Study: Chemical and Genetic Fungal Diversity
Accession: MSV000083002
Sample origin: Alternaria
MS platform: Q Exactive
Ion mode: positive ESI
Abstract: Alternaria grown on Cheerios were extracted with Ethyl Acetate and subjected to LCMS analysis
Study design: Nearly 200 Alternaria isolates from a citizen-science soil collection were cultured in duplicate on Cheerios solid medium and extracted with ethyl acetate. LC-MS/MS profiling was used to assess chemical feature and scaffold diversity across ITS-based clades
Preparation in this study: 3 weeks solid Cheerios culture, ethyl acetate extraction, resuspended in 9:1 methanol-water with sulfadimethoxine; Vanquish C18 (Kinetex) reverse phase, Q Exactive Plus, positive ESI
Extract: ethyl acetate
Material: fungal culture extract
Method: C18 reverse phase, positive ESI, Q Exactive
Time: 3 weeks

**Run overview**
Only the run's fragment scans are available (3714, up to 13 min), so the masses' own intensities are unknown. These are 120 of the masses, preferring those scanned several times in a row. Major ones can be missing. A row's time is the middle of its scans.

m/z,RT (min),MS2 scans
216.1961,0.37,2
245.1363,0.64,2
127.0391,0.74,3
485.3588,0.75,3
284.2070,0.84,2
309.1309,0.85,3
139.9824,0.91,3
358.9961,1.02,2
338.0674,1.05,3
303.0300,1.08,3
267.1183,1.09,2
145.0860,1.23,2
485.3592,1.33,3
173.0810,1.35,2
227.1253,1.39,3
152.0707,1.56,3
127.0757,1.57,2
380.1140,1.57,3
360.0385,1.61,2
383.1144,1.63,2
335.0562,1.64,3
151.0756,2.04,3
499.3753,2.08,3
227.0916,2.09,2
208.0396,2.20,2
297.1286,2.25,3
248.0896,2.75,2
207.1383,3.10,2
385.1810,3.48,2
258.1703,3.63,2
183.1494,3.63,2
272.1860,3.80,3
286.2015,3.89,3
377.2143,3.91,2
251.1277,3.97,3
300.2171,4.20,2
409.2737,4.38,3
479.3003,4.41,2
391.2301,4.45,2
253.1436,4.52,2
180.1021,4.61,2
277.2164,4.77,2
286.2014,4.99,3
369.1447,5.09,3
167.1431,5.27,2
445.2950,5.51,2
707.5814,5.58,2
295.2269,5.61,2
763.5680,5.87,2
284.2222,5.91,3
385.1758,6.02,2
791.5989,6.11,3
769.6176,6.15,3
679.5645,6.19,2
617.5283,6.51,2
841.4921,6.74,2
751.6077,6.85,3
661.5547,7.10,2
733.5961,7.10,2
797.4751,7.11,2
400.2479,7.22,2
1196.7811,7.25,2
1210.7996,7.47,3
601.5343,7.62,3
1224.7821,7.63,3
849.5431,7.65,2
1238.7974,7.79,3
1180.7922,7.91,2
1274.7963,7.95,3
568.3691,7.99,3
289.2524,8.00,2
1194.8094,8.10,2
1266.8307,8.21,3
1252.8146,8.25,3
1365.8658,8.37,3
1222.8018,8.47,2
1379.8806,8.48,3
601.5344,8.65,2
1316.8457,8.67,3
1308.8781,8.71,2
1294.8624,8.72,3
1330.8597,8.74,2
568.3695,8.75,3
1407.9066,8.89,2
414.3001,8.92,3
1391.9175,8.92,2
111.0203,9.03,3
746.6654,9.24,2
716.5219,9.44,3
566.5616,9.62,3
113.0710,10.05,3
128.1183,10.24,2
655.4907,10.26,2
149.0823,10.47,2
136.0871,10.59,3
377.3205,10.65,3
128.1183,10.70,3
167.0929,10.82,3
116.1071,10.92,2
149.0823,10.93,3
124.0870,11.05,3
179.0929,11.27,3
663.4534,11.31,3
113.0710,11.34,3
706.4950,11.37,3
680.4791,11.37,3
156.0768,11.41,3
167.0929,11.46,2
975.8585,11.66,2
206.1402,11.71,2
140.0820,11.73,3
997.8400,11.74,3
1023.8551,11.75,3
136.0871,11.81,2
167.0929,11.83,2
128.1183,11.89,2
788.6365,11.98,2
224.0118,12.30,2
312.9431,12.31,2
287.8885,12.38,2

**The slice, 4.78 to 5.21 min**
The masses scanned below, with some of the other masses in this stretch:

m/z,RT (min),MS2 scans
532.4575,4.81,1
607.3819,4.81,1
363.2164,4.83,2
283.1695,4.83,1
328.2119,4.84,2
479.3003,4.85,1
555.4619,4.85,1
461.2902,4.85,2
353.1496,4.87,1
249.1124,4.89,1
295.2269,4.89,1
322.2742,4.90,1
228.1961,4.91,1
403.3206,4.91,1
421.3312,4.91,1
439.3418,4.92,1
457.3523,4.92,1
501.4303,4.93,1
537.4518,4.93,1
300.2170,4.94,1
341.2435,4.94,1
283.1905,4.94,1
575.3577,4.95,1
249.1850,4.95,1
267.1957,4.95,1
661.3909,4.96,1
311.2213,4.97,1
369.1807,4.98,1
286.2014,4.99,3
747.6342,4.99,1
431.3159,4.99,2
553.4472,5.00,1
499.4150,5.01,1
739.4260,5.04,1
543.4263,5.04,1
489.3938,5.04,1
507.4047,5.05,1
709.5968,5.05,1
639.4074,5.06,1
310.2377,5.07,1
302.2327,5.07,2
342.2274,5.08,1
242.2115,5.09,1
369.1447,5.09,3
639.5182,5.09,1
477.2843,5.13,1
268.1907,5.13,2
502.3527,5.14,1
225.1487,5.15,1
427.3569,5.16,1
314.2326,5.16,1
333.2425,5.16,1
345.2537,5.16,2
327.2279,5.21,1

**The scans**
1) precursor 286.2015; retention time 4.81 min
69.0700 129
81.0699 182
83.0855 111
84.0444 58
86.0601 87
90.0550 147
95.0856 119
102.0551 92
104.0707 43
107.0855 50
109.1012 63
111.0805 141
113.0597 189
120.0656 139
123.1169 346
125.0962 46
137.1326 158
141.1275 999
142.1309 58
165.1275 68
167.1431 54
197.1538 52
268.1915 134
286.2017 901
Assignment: The ion is C15H28NO4+.
Peak assignments:
  m/z 69.0700 C5H9+
  m/z 81.0699 C6H9+
  m/z 83.0855 C6H11+
  m/z 84.0444 C4H6NO+
  m/z 86.0601 C4H8NO+
  m/z 90.0550 C3H8NO2+
  m/z 95.0856 C7H11+
  m/z 102.0551 C4H8NO2+
  m/z 104.0707 C4H10NO2+
  m/z 107.0855 C8H11+
  m/z 109.1012 C8H13+
  m/z 111.0805 C7H11O+
  m/z 113.0597 C6H9O2+
  m/z 120.0656 C4H10NO3+
  m/z 125.0962 C8H13O+
  m/z 137.1326 C10H17+
  m/z 141.1275 C9H17O+
  m/z 165.1275 C11H17O+
  m/z 167.1431 C11H19O+
  m/z 197.1538 C12H21O2+ (C3H7NO2 lost)
  m/z 268.1915 C15H26NO3+ (H2O lost)
  m/z 286.2017 C15H28NO4+ (precursor)

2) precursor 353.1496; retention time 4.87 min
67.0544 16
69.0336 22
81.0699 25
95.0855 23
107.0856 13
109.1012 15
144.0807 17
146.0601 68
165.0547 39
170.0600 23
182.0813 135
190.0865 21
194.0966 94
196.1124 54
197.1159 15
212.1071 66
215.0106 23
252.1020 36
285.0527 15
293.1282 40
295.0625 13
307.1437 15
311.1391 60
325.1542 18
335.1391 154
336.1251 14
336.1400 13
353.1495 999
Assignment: Ion C20H21N2O4+, likely [M+H]+ of C20H20N2O4; structure open.
Candidates for C20H20N2O4 [M+H]+, with the chance of each:
  CC(=O)C1=C(O)C2C3C4C(=O)Nc5cccc(c54)CC3C(C)(C)N2C1=O (in silico) 13%
  something else 87%
Peak assignments:
  m/z 67.0544 C5H7+
  m/z 69.0336 C4H5O+
  m/z 81.0699 C6H9+
  m/z 95.0855 C7H11+
  m/z 107.0856 C8H11+
  m/z 109.1012 C8H13+
  m/z 144.0807 C10H10N+
  m/z 146.0601 C9H8NO+
  m/z 165.0547 C9H9O3+
  m/z 170.0600 C11H8NO+
  m/z 182.0813 C9H12NO3+
  m/z 190.0865 C11H12NO2+
  m/z 194.0966 C14H12N+
  m/z 196.1124 C14H14N+
  m/z 212.1071 C14H14NO+
  m/z 252.1020 C16H14NO2+
  m/z 293.1282 C18H17N2O2+ (C2H4O2 lost)
  m/z 307.1437 C19H19N2O2+ (CH2O2 lost)
  m/z 311.1391 C18H19N2O3+ (C2H2O lost)
  m/z 325.1542 C19H21N2O3+ (CO lost)
  m/z 335.1391 C20H19N2O3+ (H2O lost)
  m/z 353.1495 C20H21N2O4+ (precursor)

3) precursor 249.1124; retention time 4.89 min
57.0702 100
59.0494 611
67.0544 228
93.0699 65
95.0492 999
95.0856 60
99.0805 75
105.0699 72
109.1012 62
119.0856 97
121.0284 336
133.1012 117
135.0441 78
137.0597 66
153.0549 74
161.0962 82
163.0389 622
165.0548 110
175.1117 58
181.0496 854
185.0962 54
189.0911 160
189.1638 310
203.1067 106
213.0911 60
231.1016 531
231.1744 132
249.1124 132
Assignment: The ion is C14H17O4+.
Peak assignments:
  m/z 57.0702 C4H9+
  m/z 59.0494 C3H7O+
  m/z 67.0544 C5H7+
  m/z 93.0699 C7H9+
  m/z 95.0492 C6H7O+
  m/z 95.0856 C7H11+
  m/z 99.0805 C6H11O+
  m/z 105.0699 C8H9+
  m/z 109.1012 C8H13+
  m/z 119.0856 C9H11+
  m/z 121.0284 C7H5O2+
  m/z 135.0441 C8H7O2+
  m/z 137.0597 C8H9O2+
  m/z 153.0549 C8H9O3+ (C6H8O lost)
  m/z 161.0962 C11H13O+ (C3H4O3 lost)
  m/z 163.0389 C9H7O3+ (C5H10O lost)
  m/z 165.0548 C9H9O3+ (C5H8O lost)
  m/z 175.1117 C12H15O+ (C2H2O3 lost)
  m/z 181.0496 C9H9O4+ (C5H8 lost)
  m/z 185.0962 C13H13O+ (CH2O2 + H2O lost)
  m/z 189.0911 C12H13O2+ (C2H4O2 lost)
  m/z 203.1067 C13H15O2+ (CH2O2 lost)
  m/z 213.0911 C14H13O2+ (2 H2O lost)
  m/z 231.1016 C14H15O3+ (H2O lost)
  m/z 249.1124 C14H17O4+ (precursor)

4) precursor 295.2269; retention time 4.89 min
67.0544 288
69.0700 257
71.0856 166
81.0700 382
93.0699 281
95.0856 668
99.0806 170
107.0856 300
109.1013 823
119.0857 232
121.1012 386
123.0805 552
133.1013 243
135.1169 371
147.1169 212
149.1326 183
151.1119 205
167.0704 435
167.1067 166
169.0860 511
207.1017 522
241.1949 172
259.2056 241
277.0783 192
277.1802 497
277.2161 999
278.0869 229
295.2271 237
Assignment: Ion C18H31O3+, likely [M+H]+ of C18H30O3; structure open.
Peak assignments:
  m/z 67.0544 C5H7+
  m/z 69.0700 C5H9+
  m/z 71.0856 C5H11+
  m/z 81.0700 C6H9+
  m/z 93.0699 C7H9+
  m/z 95.0856 C7H11+
  m/z 99.0806 C6H11O+
  m/z 107.0856 C8H11+
  m/z 109.1013 C8H13+
  m/z 119.0857 C9H11+
  m/z 123.0805 C8H11O+
  m/z 149.1326 C11H17+
  m/z 151.1119 C10H15O+
  m/z 167.0704 C9H11O3+
  m/z 167.1067 C10H15O2+
  m/z 169.0860 C9H13O3+
  m/z 241.1949 C18H25+ (3 H2O lost)
  m/z 259.2056 C18H27O+ (2 H2O lost)
  m/z 277.2161 C18H29O2+ (H2O lost)
  m/z 295.2271 C18H31O3+ (precursor)

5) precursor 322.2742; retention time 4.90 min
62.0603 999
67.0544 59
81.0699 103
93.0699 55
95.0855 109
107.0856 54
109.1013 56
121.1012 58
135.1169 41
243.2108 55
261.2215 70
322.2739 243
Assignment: A weak lead: NAE 18:3, C20H35NO2, [M+H]+.
Peak assignments:
  m/z 62.0603 C2H8NO+
  m/z 67.0544 C5H7+
  m/z 81.0699 C6H9+
  m/z 93.0699 C7H9+
  m/z 95.0855 C7H11+
  m/z 107.0856 C8H11+
  m/z 109.1013 C8H13+
  m/z 243.2108 C18H27+
  m/z 261.2215 C18H29O+ (C2H7NO lost)
  m/z 322.2739 C20H36NO2+ (precursor)

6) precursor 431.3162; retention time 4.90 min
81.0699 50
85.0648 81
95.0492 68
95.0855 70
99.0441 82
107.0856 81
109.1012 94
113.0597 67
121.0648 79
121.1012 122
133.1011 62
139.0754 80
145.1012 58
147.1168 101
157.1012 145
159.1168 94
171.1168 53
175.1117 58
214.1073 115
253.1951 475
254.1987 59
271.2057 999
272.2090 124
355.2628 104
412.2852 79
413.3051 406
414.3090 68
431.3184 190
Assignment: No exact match. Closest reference: diosgenin, CC1CCC2(OC1)OC1CC3C4CC=C5CC(O)CCC5(C)C4CCC3(C)C1C2C ([M+H]+ 415.3207), shifted by +15.9949 (+O). Formula C27H42O4, [M+H]+. Treat the relationship as a lead only.
Peak assignments:
  m/z 81.0699 C6H9+
  m/z 95.0492 C6H7O+
  m/z 95.0855 C7H11+
  m/z 107.0856 C8H11+
  m/z 109.1012 C8H13+
  m/z 121.0648 C8H9O+
  m/z 145.1012 C11H13+
  m/z 157.1012 C12H13+
  m/z 159.1168 C12H15+
  m/z 171.1168 C13H15+
  m/z 175.1117 C12H15O+
  m/z 253.1951 C19H25+
  m/z 271.2057 C19H27O+
  m/z 431.3184 C27H43O4+ (precursor)

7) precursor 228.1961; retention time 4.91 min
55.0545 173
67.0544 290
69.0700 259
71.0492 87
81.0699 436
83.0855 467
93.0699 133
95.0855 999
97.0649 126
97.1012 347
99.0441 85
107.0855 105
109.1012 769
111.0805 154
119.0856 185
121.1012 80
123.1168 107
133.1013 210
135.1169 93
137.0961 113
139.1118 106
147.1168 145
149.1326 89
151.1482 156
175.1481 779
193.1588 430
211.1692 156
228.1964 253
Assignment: The ion is C13H26NO2+. Likely class: Fatty Acyls.
Peak assignments:
  m/z 55.0545 C4H7+
  m/z 67.0544 C5H7+
  m/z 69.0700 C5H9+
  m/z 71.0492 C4H7O+
  m/z 81.0699 C6H9+
  m/z 83.0855 C6H11+
  m/z 93.0699 C7H9+
  m/z 95.0855 C7H11+
  m/z 97.0649 C6H9O+
  m/z 97.1012 C7H13+
  m/z 99.0441 C5H7O2+
  m/z 107.0855 C8H11+
  m/z 109.1012 C8H13+
  m/z 111.0805 C7H11O+
  m/z 119.0856 C9H11+
  m/z 139.1118 C9H15O+ (C4H11NO lost)
  m/z 149.1326 C11H17+
  m/z 151.1482 C11H19+ (C2H7NO2 lost)
  m/z 175.1481 C13H19+ (2 H2O + NH3 lost)
  m/z 193.1588 C13H21O+ (H2O + NH3 lost)
  m/z 211.1692 C13H23O2+ (NH3 lost)
  m/z 228.1964 C13H26NO2+ (precursor)

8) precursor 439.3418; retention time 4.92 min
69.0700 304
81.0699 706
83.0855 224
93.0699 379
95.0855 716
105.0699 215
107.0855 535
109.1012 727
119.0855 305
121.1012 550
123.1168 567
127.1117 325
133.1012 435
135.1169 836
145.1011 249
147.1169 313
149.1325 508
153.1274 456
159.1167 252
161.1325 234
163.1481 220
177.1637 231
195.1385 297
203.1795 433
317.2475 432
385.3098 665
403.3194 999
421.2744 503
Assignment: Ion formula probably C26H47O5+. Another ion of the same compound would help confirm this.
Peak assignments:
  m/z 69.0700 C5H9+
  m/z 81.0699 C6H9+
  m/z 83.0855 C6H11+
  m/z 93.0699 C7H9+
  m/z 95.0855 C7H11+
  m/z 105.0699 C8H9+
  m/z 107.0855 C8H11+
  m/z 109.1012 C8H13+
  m/z 119.0855 C9H11+
  m/z 127.1117 C8H15O+
  m/z 145.1011 C11H13+
  m/z 149.1325 C11H17+
  m/z 153.1274 C10H17O+
  m/z 159.1167 C12H15+
  m/z 161.1325 C12H17+
  m/z 163.1481 C12H19+
  m/z 177.1637 C13H21+
  m/z 195.1385 C12H19O2+
  m/z 203.1795 C15H23+
  m/z 385.3098 C26H41O2+ (3 H2O lost)
  m/z 403.3194 C26H43O3+ (2 H2O lost)

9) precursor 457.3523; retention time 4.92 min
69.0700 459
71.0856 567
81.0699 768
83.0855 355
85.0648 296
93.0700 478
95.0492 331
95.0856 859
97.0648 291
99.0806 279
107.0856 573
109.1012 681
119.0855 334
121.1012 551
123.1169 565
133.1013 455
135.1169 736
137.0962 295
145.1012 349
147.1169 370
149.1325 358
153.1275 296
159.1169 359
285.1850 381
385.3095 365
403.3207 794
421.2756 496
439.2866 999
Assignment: Mass differences fit 3 H2O to 403.3207. Fragments with one fitting formula: 159.1169 C12H15+, 153.1275 C10H17O+, 149.1325 C11H17+, 145.1012 C11H13+, 137.0962 C9H13O+, 119.0855 C9H11+, 109.1012 C8H13+, 107.0856 C8H11+, 99.0806 C6H11O+, 97.0648 C6H9O+, 95.0856 C7H11+, 95.0492 C6H7O+, 93.0700 C7H9+, 85.0648 C5H9O+, 83.0855 C6H11+, 81.0699 C6H9+, 71.0856 C5H11+, 69.0700 C5H9+.

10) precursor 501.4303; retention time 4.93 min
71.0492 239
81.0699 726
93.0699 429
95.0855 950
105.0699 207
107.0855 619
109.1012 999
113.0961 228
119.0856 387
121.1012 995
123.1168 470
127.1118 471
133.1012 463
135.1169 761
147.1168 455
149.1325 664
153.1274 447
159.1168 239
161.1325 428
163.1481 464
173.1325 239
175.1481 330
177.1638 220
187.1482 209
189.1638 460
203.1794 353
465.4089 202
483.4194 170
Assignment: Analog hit: Protopanaxadiol | CC(C)=CCCC(C)(O)C1CCC2(C)C1C(O)CC1C3(C)CCC(O)C(C)(C)C3CCC12C | [M+H-H2O]+ | delta +58.0419 | +C3H6O. That gives C33H57O3+. Treat the relationship as a lead only.
Peak assignments:
  m/z 81.0699 C6H9+
  m/z 93.0699 C7H9+
  m/z 95.0855 C7H11+
  m/z 105.0699 C8H9+
  m/z 107.0855 C8H11+
  m/z 109.1012 C8H13+
  m/z 113.0961 C7H13O+
  m/z 119.0856 C9H11+
  m/z 127.1118 C8H15O+
  m/z 149.1325 C11H17+
  m/z 153.1274 C10H17O+
  m/z 159.1168 C12H15+
  m/z 161.1325 C12H17+
  m/z 163.1481 C12H19+
  m/z 173.1325 C13H17+
  m/z 175.1481 C13H19+
  m/z 177.1638 C13H21+
  m/z 187.1482 C14H19+
  m/z 189.1638 C14H21+
  m/z 203.1794 C15H23+

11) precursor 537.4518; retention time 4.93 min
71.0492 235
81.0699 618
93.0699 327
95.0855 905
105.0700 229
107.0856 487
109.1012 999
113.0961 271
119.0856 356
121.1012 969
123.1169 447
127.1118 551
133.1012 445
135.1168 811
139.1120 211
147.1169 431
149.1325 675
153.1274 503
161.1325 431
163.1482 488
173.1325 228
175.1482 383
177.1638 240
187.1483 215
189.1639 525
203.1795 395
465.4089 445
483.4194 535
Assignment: Ion formula probably C33H61O5+. Another ion of the same compound would help confirm this.
Peak assignments:
  m/z 71.0492 C4H7O+
  m/z 81.0699 C6H9+
  m/z 93.0699 C7H9+
  m/z 95.0855 C7H11+
  m/z 105.0700 C8H9+
  m/z 107.0856 C8H11+
  m/z 109.1012 C8H13+
  m/z 113.0961 C7H13O+
  m/z 119.0856 C9H11+
  m/z 127.1118 C8H15O+
  m/z 139.1120 C9H15O+
  m/z 149.1325 C11H17+
  m/z 153.1274 C10H17O+
  m/z 161.1325 C12H17+
  m/z 163.1482 C12H19+
  m/z 173.1325 C13H17+
  m/z 175.1482 C13H19+
  m/z 177.1638 C13H21+
  m/z 187.1483 C14H19+
  m/z 189.1639 C14H21+
  m/z 203.1795 C15H23+
  m/z 465.4089 C33H53O+
  m/z 483.4194 C33H55O2+ (3 H2O lost)

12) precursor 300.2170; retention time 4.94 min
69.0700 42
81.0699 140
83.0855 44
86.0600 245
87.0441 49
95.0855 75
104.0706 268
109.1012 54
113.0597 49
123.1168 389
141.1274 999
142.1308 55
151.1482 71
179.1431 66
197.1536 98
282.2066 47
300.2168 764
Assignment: Ion C16H30NO4+, likely [M+H]+ of C16H29NO4; structure open. Likely class: Carboxylic acids and derivatives.
Peak assignments:
  m/z 69.0700 C5H9+
  m/z 81.0699 C6H9+
  m/z 83.0855 C6H11+
  m/z 86.0600 C4H8NO+
  m/z 87.0441 C4H7O2+
  m/z 95.0855 C7H11+
  m/z 104.0706 C4H10NO2+
  m/z 109.1012 C8H13+
  m/z 113.0597 C6H9O2+
  m/z 141.1274 C9H17O+
  m/z 151.1482 C11H19+
  m/z 179.1431 C12H19O+
  m/z 197.1536 C12H21O2+
  m/z 282.2066 C16H28NO3+ (H2O lost)
  m/z 300.2168 C16H30NO4+ (precursor)

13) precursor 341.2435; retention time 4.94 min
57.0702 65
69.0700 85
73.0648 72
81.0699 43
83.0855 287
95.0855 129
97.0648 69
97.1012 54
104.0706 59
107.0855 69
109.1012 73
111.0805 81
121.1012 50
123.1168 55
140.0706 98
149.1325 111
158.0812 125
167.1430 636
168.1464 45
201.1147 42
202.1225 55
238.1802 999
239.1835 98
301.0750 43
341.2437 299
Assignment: The ion is C18H33N2O4+.
Peak assignments:
  m/z 57.0702 C4H9+
  m/z 69.0700 C5H9+
  m/z 73.0648 C4H9O+
  m/z 81.0699 C6H9+
  m/z 83.0855 C6H11+
  m/z 95.0855 C7H11+
  m/z 97.0648 C6H9O+
  m/z 97.1012 C7H13+
  m/z 104.0706 C4H10NO2+
  m/z 107.0855 C8H11+
  m/z 109.1012 C8H13+
  m/z 111.0805 C7H11O+
  m/z 140.0706 C7H10NO2+
  m/z 149.1325 C11H17+
  m/z 158.0812 C7H12NO3+
  m/z 167.1430 C11H19O+
  m/z 238.1802 C14H24NO2+
  m/z 341.2437 C18H33N2O4+ (precursor)

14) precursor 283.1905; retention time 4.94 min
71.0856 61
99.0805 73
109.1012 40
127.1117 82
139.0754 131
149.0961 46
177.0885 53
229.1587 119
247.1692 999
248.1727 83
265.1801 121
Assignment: The ion is C16H27O4+.
Peak assignments:
  m/z 71.0856 C5H11+
  m/z 99.0805 C6H11O+
  m/z 109.1012 C8H13+
  m/z 127.1117 C8H15O+
  m/z 139.0754 C8H11O2+
  m/z 149.0961 C10H13O+
  m/z 229.1587 C16H21O+ (3 H2O lost)
  m/z 247.1692 C16H23O2+ (2 H2O lost)
  m/z 265.1801 C16H25O3+ (H2O lost)

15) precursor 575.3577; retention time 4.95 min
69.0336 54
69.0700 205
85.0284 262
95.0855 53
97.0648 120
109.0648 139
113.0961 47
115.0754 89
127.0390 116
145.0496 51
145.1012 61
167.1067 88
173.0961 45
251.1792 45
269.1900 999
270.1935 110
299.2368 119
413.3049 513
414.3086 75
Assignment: The ion is C33H51O8+. Likely class: Steroids and steroid derivatives.
Candidates, with the chance of each:
  CC1=C(CCC(C)COC2OC(CO)C(O)C(O)C2O)OC2CC3C4CCC5=CC(=O)CCC5(C)C4CCC3(C)C12 as [M+H]+ 8%
  CC(CCC1(O)OC2CC3C4CCC5=CC(=O)CCC5(C)C4CCC3(C)C2C1C)COC1OC(CO)C(O)C(O)C1O as [M+H-H2O]+ 4%
  something else 88%
Peak assignments:
  m/z 69.0336 C4H5O+
  m/z 69.0700 C5H9+
  m/z 85.0284 C4H5O2+
  m/z 95.0855 C7H11+
  m/z 97.0648 C6H9O+
  m/z 109.0648 C7H9O+
  m/z 113.0961 C7H13O+
  m/z 115.0754 C6H11O2+
  m/z 127.0390 C6H7O3+
  m/z 145.0496 C6H9O4+
  m/z 145.1012 C11H13+
  m/z 167.1067 C10H15O2+
  m/z 173.0961 C12H13O+
  m/z 251.1792 C19H23+
  m/z 269.1900 C19H25O+
  m/z 299.2368 C21H31O+
  m/z 413.3049 C27H41O3+

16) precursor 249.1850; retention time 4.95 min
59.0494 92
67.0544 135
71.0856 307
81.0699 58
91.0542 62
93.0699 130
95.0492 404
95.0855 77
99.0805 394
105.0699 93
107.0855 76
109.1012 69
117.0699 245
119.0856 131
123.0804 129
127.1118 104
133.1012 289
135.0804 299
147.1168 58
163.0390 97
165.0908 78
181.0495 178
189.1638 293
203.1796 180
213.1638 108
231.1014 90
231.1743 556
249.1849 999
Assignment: The ion is C16H25O2+.
Peak assignments:
  m/z 59.0494 C3H7O+
  m/z 67.0544 C5H7+
  m/z 71.0856 C5H11+
  m/z 81.0699 C6H9+
  m/z 91.0542 C7H7+
  m/z 93.0699 C7H9+
  m/z 95.0492 C6H7O+
  m/z 95.0855 C7H11+
  m/z 99.0805 C6H11O+
  m/z 105.0699 C8H9+
  m/z 107.0855 C8H11+
  m/z 109.1012 C8H13+
  m/z 117.0699 C9H9+
  m/z 119.0856 C9H11+
  m/z 123.0804 C8H11O+
  m/z 127.1118 C8H15O+
  m/z 135.0804 C9H11O+
  m/z 165.0908 C10H13O2+ (C6H12 lost)
  m/z 189.1638 C14H21+ (C2H4O2 lost)
  m/z 203.1796 C15H23+ (CH2O2 lost)
  m/z 213.1638 C16H21+ (2 H2O lost)
  m/z 231.1743 C16H23O+ (H2O lost)
  m/z 249.1849 C16H25O2+ (precursor)

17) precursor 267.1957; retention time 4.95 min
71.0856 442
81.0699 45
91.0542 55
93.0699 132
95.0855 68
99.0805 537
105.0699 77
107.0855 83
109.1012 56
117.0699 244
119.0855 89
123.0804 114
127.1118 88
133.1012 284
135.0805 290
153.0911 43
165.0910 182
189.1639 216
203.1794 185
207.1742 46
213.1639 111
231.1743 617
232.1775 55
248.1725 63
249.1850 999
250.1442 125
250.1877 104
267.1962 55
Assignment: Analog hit: FA 18:2;O | [M+H]+ | delta -30.0470 | -C2H6. Likely C16H26O3, observed as [M+H]+. The link is tentative.
Peak assignments:
  m/z 81.0699 C6H9+
  m/z 91.0542 C7H7+
  m/z 93.0699 C7H9+
  m/z 95.0855 C7H11+
  m/z 99.0805 C6H11O+
  m/z 105.0699 C8H9+
  m/z 107.0855 C8H11+
  m/z 109.1012 C8H13+
  m/z 117.0699 C9H9+
  m/z 119.0855 C9H11+
  m/z 123.0804 C8H11O+
  m/z 127.1118 C8H15O+
  m/z 135.0805 C9H11O+
  m/z 165.0910 C10H13O2+
  m/z 203.1794 C15H23+ (CH2O2 + H2O lost)
  m/z 213.1639 C16H21+ (3 H2O lost)
  m/z 231.1743 C16H23O+ (2 H2O lost)
  m/z 249.1850 C16H25O2+ (H2O lost)
  m/z 267.1962 C16H27O3+ (precursor)

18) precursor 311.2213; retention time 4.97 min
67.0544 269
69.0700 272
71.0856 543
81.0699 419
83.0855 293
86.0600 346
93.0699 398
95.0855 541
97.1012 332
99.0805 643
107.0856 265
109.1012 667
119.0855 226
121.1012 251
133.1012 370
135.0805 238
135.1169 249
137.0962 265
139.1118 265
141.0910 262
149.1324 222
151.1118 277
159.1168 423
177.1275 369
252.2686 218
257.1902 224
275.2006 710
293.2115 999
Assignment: The ion is C18H31O4+.
Peak assignments:
  m/z 67.0544 C5H7+
  m/z 69.0700 C5H9+
  m/z 71.0856 C5H11+
  m/z 81.0699 C6H9+
  m/z 83.0855 C6H11+
  m/z 93.0699 C7H9+
  m/z 95.0855 C7H11+
  m/z 97.1012 C7H13+
  m/z 99.0805 C6H11O+
  m/z 107.0856 C8H11+
  m/z 109.1012 C8H13+
  m/z 119.0855 C9H11+
  m/z 135.0805 C9H11O+
  m/z 137.0962 C9H13O+
  m/z 139.1118 C9H15O+
  m/z 141.0910 C8H13O2+
  m/z 149.1324 C11H17+
  m/z 151.1118 C10H15O+
  m/z 159.1168 C12H15+
  m/z 177.1275 C12H17O+
  m/z 257.1902 C18H25O+ (3 H2O lost)
  m/z 275.2006 C18H27O2+ (2 H2O lost)
  m/z 293.2115 C18H29O3+ (H2O lost)

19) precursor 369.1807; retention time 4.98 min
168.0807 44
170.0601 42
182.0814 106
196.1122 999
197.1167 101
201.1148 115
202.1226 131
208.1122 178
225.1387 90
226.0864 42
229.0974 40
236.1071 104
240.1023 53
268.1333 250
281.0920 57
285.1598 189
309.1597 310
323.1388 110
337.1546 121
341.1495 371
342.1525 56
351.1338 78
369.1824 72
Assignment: Ion C21H25N2O4+, likely [M+H]+ of C21H24N2O4; structure open.
Peak assignments:
  m/z 168.0807 C12H10N+
  m/z 170.0601 C11H8NO+
  m/z 182.0814 C9H12NO3+
  m/z 196.1122 C14H14N+
  m/z 201.1148 C13H15NO+•
  m/z 202.1226 C13H16NO+
  m/z 208.1122 C15H14N+
  m/z 225.1387 C15H17N2+
  m/z 226.0864 C14H12NO2+
  m/z 229.0974 C13H13N2O2+
  m/z 236.1071 C16H14NO+
  m/z 240.1023 C15H14NO2+
  m/z 268.1333 C17H18NO2+
  m/z 281.0920 C16H13N2O3+ (C5H12O lost)
  m/z 285.1598 C17H21N2O2+ (C4H4O2 lost)
  m/z 309.1597 C19H21N2O2+ (C2H4O2 lost)
  m/z 323.1388 C19H19N2O3+ (C2H6O lost)
  m/z 337.1546 C20H21N2O3+ (CH4O lost)
  m/z 341.1495 C19H21N2O4+ (C2H4 lost)
  m/z 369.1824 C21H25N2O4+ (precursor)

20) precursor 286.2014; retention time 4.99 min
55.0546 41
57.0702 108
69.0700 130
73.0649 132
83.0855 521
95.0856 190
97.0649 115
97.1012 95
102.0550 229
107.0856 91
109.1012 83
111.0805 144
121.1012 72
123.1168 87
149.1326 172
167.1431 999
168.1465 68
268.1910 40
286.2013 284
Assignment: The ion is C15H28NO4+.
Peak assignments:
  m/z 55.0546 C4H7+
  m/z 57.0702 C4H9+
  m/z 69.0700 C5H9+
  m/z 73.0649 C4H9O+
  m/z 83.0855 C6H11+
  m/z 95.0856 C7H11+
  m/z 97.0649 C6H9O+
  m/z 97.1012 C7H13+
  m/z 102.0550 C4H8NO2+
  m/z 107.0856 C8H11+
  m/z 109.1012 C8H13+
  m/z 111.0805 C7H11O+
  m/z 149.1326 C11H17+
  m/z 167.1431 C11H19O+
  m/z 268.1910 C15H26NO3+ (H2O lost)
  m/z 286.2013 C15H28NO4+ (precursor)

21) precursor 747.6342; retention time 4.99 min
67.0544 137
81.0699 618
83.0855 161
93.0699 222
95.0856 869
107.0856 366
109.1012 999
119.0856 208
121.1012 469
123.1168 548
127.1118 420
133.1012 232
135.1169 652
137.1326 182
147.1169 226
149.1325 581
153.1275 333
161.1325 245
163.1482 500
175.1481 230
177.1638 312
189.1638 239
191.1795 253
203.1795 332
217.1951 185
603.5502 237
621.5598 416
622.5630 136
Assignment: Fragments with one fitting formula: 163.1482 C12H19+, 161.1325 C12H17+, 153.1275 C10H17O+, 149.1325 C11H17+, 137.1326 C10H17+, 127.1118 C8H15O+, 119.0856 C9H11+, 109.1012 C8H13+, 107.0856 C8H11+, 95.0856 C7H11+, 93.0699 C7H9+, 83.0855 C6H11+, 81.0699 C6H9+, 67.0544 C5H7+.

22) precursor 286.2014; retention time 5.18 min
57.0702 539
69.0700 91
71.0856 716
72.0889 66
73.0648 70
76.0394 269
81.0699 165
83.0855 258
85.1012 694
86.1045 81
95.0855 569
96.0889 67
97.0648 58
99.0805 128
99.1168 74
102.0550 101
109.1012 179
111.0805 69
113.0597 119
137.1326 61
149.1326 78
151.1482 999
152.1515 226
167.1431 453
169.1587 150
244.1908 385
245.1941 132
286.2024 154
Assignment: The ion is C15H28NO4+.
Peak assignments:
  m/z 57.0702 C4H9+
  m/z 69.0700 C5H9+
  m/z 71.0856 C5H11+
  m/z 73.0648 C4H9O+
  m/z 76.0394 C2H6NO2+
  m/z 81.0699 C6H9+
  m/z 83.0855 C6H11+
  m/z 85.1012 C6H13+
  m/z 95.0855 C7H11+
  m/z 97.0648 C6H9O+
  m/z 99.0805 C6H11O+
  m/z 99.1168 C7H15+
  m/z 102.0550 C4H8NO2+
  m/z 109.1012 C8H13+
  m/z 111.0805 C7H11O+
  m/z 113.0597 C6H9O2+
  m/z 137.1326 C10H17+
  m/z 149.1326 C11H17+
  m/z 151.1482 C11H19+
  m/z 167.1431 C11H19O+
  m/z 169.1587 C11H21O+
  m/z 244.1908 C13H26NO3+ (C2H2O lost)
  m/z 286.2024 C15H28NO4+ (precursor)

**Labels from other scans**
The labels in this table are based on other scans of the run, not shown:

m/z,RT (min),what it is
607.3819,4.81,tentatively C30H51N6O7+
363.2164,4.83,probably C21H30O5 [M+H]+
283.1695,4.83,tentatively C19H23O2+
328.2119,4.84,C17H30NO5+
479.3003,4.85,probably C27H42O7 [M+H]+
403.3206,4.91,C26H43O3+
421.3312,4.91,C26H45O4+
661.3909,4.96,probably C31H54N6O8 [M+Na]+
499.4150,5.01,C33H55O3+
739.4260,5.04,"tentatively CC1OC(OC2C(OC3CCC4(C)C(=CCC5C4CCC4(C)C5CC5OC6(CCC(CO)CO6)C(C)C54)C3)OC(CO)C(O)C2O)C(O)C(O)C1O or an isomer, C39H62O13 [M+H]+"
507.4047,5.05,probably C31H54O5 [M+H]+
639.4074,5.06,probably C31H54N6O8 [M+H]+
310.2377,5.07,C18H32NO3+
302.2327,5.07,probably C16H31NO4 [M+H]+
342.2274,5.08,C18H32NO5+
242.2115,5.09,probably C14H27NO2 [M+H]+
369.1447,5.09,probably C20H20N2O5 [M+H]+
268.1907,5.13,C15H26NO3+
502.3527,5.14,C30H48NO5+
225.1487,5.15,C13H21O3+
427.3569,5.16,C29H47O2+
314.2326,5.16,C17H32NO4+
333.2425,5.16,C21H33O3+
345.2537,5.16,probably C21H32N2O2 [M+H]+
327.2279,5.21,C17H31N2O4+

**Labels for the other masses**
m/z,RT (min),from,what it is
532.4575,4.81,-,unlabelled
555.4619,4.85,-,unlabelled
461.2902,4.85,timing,probably [M+H-H2O]+ of the molecule that gives 479.3003 (C27H42O7)
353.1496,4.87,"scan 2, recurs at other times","probably C20H20N2O4 [M+H]+ (perhaps background, or a peak's tail)"
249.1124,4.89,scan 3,C14H17O4+
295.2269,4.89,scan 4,probably C18H30O3 [M+H]+
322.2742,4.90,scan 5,"tentatively NAE 18:3, C20H35NO2 [M+H]+"
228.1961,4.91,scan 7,C13H26NO2+
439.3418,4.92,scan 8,tentatively C26H47O5+
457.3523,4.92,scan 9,unlabelled
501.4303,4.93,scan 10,C33H57O3+
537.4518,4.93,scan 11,tentatively C33H61O5+
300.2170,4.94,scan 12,probably C16H29NO4 [M+H]+
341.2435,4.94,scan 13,C18H33N2O4+
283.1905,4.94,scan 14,C16H27O4+
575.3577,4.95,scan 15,C33H51O8+
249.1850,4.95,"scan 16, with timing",probably [M+H-H2O]+ of the molecule that gives 267.1957 (C16H26O3)
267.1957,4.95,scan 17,probably C16H26O3 [M+H]+
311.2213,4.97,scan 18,C18H31O4+
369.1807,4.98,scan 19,probably C21H24N2O4 [M+H]+
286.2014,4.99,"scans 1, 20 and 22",C15H28NO4+
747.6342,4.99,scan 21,unlabelled
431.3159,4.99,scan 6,probably C27H42O4 [M+H]+
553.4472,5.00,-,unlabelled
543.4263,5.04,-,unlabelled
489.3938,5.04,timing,probably [M+H-H2O]+ of the molecule that gives 507.4047 (C31H54O5)
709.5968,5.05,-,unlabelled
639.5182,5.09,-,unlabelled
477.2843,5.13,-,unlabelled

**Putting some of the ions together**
- At 4.85 min, 2 masses probably come from one molecule, C27H42O7: 479.3003 [M+H]+ and 461.2902 [M+H-H2O]+.
- At 4.95 min, 2 masses probably come from one molecule, C16H26O3: 267.1957 [M+H]+ and 249.1850 [M+H-H2O]+.
- At 5.05 min, 2 masses probably come from one molecule, C31H54O5: 507.4047 [M+H]+ and 489.3938 [M+H-H2O]+.